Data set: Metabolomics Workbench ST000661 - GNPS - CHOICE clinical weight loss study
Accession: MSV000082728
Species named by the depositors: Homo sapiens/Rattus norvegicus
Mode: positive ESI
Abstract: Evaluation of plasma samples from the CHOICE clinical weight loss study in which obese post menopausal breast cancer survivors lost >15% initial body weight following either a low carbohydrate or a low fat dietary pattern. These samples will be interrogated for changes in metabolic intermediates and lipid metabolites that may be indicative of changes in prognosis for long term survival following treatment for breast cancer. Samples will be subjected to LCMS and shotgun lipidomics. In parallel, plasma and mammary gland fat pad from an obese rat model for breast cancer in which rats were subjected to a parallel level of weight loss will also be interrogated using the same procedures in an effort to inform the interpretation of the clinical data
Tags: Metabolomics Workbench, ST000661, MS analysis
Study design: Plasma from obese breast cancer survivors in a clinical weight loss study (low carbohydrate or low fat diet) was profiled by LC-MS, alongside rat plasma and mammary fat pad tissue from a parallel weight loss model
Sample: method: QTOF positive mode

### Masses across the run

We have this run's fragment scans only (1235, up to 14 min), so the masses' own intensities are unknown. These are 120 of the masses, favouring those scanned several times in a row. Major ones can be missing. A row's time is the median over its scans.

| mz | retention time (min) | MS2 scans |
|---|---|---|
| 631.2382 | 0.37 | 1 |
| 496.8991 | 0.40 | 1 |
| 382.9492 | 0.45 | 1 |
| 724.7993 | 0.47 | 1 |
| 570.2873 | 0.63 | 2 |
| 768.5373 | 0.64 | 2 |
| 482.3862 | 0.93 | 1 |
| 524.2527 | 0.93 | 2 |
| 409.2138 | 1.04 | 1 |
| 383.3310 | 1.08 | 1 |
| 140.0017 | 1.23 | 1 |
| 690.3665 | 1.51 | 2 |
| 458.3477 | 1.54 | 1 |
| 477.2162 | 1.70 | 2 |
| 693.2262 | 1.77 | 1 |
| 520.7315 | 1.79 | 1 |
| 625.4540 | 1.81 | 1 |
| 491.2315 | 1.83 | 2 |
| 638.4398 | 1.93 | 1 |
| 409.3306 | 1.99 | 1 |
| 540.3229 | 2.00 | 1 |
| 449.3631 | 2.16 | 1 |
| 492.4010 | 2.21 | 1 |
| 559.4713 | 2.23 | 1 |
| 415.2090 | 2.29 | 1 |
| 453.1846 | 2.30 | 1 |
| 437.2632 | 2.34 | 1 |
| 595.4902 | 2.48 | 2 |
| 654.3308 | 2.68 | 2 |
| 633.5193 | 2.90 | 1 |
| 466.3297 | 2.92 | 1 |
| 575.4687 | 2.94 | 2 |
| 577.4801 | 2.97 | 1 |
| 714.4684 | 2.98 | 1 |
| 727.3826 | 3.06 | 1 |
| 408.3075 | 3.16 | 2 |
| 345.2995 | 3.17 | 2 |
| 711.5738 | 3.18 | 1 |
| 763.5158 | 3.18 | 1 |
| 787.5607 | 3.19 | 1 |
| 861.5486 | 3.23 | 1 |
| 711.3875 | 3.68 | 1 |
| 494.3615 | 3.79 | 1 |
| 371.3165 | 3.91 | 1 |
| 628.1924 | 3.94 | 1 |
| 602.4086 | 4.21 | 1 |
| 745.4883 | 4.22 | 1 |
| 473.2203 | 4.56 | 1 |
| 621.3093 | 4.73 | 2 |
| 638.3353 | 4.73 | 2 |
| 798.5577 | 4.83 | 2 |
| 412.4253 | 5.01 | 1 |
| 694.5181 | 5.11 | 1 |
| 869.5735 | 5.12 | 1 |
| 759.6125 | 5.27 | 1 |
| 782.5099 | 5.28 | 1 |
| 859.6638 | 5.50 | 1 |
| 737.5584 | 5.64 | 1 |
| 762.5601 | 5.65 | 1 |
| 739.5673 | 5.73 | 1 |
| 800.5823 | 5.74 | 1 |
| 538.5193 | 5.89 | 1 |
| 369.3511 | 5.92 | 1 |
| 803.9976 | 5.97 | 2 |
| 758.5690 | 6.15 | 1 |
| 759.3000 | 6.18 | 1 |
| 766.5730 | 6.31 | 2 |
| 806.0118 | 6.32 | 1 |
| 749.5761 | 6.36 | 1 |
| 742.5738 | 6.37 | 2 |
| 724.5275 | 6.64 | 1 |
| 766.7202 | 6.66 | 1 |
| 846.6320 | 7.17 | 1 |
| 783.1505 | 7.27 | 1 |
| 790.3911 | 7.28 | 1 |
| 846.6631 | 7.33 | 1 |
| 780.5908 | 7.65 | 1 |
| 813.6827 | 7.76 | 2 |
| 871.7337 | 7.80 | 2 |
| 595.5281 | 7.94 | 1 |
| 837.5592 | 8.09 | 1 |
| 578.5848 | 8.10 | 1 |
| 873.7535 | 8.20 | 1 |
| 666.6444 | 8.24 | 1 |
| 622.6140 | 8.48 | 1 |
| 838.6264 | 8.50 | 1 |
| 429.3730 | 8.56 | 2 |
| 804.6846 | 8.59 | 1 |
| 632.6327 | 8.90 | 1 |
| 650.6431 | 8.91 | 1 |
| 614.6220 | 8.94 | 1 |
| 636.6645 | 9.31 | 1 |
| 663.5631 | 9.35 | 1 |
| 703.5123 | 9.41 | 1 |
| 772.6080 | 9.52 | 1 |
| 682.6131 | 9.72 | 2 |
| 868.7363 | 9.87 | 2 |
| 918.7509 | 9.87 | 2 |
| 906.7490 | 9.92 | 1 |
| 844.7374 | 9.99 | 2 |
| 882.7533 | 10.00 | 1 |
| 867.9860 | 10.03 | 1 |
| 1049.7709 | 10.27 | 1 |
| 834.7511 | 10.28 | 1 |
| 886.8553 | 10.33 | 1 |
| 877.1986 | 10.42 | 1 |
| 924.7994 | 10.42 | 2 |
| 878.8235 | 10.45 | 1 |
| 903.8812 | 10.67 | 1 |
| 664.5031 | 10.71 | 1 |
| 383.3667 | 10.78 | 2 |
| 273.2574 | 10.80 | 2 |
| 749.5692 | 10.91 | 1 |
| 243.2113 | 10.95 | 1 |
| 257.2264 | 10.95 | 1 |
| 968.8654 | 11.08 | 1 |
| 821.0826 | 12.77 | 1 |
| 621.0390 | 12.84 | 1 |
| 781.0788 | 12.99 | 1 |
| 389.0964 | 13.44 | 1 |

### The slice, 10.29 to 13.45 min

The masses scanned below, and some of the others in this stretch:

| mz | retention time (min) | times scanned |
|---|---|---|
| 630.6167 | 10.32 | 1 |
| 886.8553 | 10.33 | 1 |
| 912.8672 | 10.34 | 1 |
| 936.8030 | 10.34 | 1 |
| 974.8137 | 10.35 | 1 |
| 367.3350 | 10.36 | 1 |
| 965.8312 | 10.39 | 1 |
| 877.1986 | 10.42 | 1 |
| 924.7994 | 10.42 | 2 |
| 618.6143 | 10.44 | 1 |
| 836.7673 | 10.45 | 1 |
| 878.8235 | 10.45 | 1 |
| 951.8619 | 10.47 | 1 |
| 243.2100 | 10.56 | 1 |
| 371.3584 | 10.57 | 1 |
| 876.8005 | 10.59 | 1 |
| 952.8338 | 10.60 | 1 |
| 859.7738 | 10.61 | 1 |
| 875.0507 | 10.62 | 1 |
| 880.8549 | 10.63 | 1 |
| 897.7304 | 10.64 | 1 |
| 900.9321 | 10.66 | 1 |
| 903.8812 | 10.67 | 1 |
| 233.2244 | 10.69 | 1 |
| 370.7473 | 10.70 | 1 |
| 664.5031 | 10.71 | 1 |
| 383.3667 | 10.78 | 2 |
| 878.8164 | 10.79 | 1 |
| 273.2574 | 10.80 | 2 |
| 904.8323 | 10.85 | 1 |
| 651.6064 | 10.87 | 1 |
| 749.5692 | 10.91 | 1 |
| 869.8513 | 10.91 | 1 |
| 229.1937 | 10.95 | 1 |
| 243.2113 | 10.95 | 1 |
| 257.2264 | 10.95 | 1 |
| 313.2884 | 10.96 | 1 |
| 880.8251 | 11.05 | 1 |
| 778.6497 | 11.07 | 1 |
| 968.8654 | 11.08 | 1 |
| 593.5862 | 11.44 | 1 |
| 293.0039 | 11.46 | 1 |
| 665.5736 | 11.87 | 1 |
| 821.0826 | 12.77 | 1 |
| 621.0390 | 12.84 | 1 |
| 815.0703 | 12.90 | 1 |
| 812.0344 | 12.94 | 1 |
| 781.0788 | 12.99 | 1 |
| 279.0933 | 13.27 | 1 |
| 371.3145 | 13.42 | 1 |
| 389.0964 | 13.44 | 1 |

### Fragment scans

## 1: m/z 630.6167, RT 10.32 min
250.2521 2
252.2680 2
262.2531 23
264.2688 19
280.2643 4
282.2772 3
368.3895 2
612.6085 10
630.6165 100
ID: Composition C42H80NO2+; not identified further. Likely class: Fatty Acyls.
Assigned peaks: 630.6165: C42H80NO2+ (precursor) | 612.6085: C42H78NO+ (loss of H2O) | 368.3895: C24H50NO+ | 280.2643: C18H34NO+ | 264.2688: C18H34N+ | 262.2531: C18H32N+ | 252.2680: C17H34N+ | 250.2521: C17H32N+

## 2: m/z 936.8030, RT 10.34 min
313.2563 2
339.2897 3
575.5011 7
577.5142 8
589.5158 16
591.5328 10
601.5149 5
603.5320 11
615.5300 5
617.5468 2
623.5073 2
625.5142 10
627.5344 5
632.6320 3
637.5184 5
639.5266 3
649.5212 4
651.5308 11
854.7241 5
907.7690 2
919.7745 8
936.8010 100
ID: Composition C60H106NO6+; not identified further. This scan alone may not settle the call.

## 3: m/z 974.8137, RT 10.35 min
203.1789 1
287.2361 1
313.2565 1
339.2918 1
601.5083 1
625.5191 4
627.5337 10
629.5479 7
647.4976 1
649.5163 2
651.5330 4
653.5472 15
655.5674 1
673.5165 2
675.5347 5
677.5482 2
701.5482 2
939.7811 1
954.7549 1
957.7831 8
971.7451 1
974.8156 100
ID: Composition C63H108NO6+; not identified further.

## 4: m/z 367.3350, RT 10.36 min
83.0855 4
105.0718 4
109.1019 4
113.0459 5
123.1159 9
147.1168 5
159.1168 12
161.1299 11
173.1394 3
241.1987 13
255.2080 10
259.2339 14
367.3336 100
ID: Low-mass fragments fit 159.1168 C12H15+, 147.1168 C11H15+, 109.1019 C8H13+, 83.0855 C6H11+. No formula scored well. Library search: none.

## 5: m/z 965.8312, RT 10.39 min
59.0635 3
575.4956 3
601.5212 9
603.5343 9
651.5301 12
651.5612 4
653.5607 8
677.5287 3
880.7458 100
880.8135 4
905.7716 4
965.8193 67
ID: Best ion formula, uncertain: C61H109N2O6+. This ion alone may not settle the call.
Assigned peaks: 965.8193: C61H109N2O6+ (precursor) | 880.7458: C56H98NO6+ (loss of C5H11N) | 651.5301: C38H71N2O6+ | 601.5212: C39H69O4+

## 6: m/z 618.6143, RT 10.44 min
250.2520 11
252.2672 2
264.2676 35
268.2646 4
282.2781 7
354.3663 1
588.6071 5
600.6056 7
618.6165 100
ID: ceramide; Cer 41:1;O2; C41H81NO3; [M+H-H2O]+.
Assigned peaks: 618.6165: C41H80NO2+ (precursor) | 588.6071: C40H78NO+ (loss of CH2O) | 268.2646: C17H34NO+

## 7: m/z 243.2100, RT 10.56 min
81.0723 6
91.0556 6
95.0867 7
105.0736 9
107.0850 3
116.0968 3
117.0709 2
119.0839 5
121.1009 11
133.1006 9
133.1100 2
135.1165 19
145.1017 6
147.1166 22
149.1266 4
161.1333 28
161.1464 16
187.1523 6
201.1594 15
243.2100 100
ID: Best ion formula, uncertain: C18H27+.
Assigned peaks: 243.2100: C18H27+ (precursor) | 161.1333: C12H17+ (loss of C6H10) | 147.1166: C11H15+ (loss of C7H12) | 145.1017: C11H13+ (loss of C7H14) | 135.1165: C10H15+ (loss of C8H12) | 133.1006: C10H13+ (loss of C8H14) | 121.1009: C9H13+ (loss of C9H14) | 117.0709: C9H9+ (loss of C9H18) | 107.0850: C8H11+ (loss of C10H16) | 95.0867: C7H11+ (loss of C11H16)

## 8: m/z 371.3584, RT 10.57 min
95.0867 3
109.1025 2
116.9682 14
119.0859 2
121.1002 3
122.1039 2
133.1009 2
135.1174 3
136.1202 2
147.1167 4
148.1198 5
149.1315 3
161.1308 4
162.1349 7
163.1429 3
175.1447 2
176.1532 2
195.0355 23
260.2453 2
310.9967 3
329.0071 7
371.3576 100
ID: Low-mass fragments fit 147.1167 C11H15+, 135.1174 C10H15+, 133.1009 C10H13+, 119.0859 C9H11+, 109.1025 C8H13+, 95.0867 C7H11+. No formula scored well. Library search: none.

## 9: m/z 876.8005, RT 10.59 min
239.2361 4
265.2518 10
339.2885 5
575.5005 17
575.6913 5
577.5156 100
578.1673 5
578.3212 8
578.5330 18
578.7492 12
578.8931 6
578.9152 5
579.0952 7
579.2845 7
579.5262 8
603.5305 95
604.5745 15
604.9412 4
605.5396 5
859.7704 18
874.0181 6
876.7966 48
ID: Composition C55H106NO6+; not identified further. This scan alone may not settle the call.

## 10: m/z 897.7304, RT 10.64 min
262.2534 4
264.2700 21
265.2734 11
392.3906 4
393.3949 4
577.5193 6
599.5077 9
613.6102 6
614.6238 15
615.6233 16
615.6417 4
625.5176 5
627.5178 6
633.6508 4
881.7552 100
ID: Composition C55H102KO6+; not identified further. This ion alone may not settle the call.

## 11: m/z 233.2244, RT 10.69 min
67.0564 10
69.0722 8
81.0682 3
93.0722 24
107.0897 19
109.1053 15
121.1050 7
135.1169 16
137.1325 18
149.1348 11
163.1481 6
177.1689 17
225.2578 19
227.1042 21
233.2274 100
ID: Composition C17H29+; not identified further. This scan alone may not settle the call. Much of the strong signal is not assigned to this ion.

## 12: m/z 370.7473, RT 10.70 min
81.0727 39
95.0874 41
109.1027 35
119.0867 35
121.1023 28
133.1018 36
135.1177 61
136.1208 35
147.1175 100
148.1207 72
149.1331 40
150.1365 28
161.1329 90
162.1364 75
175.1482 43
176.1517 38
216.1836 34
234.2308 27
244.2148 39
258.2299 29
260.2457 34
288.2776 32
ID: Low-mass fragments fit 161.1329 C12H17+, 149.1331 C11H17+, 147.1175 C11H15+, 135.1177 C10H15+, 133.1018 C10H13+, 121.1023 C9H13+, 119.0867 C9H11+. No formula scored well. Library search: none.

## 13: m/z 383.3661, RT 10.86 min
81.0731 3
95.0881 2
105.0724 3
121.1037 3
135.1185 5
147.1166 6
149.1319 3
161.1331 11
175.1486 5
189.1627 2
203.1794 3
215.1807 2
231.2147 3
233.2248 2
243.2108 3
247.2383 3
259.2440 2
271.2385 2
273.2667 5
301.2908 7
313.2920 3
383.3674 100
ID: Composition C28H47+; not identified further.

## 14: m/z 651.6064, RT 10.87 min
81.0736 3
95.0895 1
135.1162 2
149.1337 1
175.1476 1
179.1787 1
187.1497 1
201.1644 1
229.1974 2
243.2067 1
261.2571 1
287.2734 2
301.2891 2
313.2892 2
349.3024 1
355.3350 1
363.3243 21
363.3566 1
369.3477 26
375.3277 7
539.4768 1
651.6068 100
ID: Composition C45H79O2+; not identified further. This scan alone may not settle the call.

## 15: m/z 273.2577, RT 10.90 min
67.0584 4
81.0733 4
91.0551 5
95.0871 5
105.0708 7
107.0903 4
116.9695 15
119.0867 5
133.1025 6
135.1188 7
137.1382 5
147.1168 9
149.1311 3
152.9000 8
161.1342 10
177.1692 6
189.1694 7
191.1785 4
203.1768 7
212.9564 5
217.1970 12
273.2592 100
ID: Best ion formula, uncertain: C20H33+.

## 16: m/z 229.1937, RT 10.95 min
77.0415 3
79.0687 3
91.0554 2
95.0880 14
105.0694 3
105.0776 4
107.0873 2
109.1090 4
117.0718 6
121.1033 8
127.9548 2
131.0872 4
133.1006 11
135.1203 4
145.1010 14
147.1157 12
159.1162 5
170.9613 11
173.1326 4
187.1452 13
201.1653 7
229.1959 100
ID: Composition C17H25+; not identified further. This scan alone may not settle the call.

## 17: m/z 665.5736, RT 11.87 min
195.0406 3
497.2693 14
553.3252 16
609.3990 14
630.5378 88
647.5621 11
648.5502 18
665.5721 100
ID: Losses from the precursor: NH3 to 648.5502, H2O + NH3 to 630.5378. Candidate ion formulas, none certain: C42H73N4O2+ 0.38; C40H78N2O3P+ 0.15. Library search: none.

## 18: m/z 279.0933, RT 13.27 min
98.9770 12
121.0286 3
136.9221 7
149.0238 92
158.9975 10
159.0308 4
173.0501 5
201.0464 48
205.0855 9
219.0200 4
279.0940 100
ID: Composition C18H16OP+; not identified further.

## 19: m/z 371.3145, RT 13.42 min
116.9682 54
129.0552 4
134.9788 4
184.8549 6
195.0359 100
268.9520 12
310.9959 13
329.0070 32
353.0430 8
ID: Best ion formula, uncertain: C22H43O4+. The call may need more than this one scan. Much of the strong signal is not assigned to this ion.

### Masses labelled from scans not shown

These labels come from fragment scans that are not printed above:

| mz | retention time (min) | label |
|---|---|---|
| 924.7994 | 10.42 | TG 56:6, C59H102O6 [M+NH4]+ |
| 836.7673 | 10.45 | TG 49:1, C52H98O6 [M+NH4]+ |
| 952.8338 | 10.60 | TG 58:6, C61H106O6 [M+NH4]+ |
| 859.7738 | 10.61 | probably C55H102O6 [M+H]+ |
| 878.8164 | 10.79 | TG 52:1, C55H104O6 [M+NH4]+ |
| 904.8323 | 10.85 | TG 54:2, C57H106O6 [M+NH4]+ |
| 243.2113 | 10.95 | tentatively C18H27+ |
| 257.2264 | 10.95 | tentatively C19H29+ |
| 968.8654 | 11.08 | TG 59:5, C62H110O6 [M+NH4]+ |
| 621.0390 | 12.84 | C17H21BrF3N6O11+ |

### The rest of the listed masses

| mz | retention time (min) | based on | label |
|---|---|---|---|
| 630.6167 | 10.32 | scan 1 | C42H80NO2+ |
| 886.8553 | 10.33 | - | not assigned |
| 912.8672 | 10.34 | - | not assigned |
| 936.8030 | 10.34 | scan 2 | probably C60H106NO6+ |
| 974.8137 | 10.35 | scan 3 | probably C63H108NO6+ |
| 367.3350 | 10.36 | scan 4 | not assigned |
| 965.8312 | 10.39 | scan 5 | tentatively C61H109N2O6+ |
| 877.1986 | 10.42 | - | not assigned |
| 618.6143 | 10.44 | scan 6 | Cer 41:1;O2, C41H81NO3 [M+H-H2O]+ |
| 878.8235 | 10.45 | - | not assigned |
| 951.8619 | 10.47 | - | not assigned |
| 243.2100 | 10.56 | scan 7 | tentatively C18H27+ |
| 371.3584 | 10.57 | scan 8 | not assigned |
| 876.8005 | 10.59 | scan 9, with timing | probably [M+NH4]+ of the molecule that gives 859.7738 (C55H102O6) |
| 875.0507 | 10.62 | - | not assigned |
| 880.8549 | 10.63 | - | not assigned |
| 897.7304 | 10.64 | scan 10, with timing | probably [M+K]+ of the molecule that gives 859.7738 (C55H102O6) |
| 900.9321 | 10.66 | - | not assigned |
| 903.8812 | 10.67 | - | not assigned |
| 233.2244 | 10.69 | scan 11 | probably C17H29+ (the spectrum may be mixed) |
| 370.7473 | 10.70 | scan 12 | not assigned |
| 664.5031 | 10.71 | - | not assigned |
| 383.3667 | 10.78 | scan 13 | probably C28H47+ |
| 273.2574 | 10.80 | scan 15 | tentatively C20H33+ |
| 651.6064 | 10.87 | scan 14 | probably C45H79O2+ |
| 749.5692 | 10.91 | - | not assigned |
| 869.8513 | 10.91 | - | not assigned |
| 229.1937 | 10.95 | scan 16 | probably C17H25+ |
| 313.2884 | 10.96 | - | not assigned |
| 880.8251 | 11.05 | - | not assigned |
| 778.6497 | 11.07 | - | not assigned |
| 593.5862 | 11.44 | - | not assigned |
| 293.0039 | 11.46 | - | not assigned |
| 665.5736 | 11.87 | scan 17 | not assigned |
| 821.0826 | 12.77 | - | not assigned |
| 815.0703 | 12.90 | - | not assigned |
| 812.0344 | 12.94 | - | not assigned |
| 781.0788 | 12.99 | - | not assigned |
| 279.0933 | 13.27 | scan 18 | probably C18H16OP+ |
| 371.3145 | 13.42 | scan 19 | tentatively C22H43O4+ (the spectrum may be mixed) |
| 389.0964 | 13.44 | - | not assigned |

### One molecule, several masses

- At 10.61 min, 3 masses probably come from one molecule, C55H102O6: 859.7738 [M+H]+, 876.8005 [M+NH4]+ and 897.7304 [M+K]+.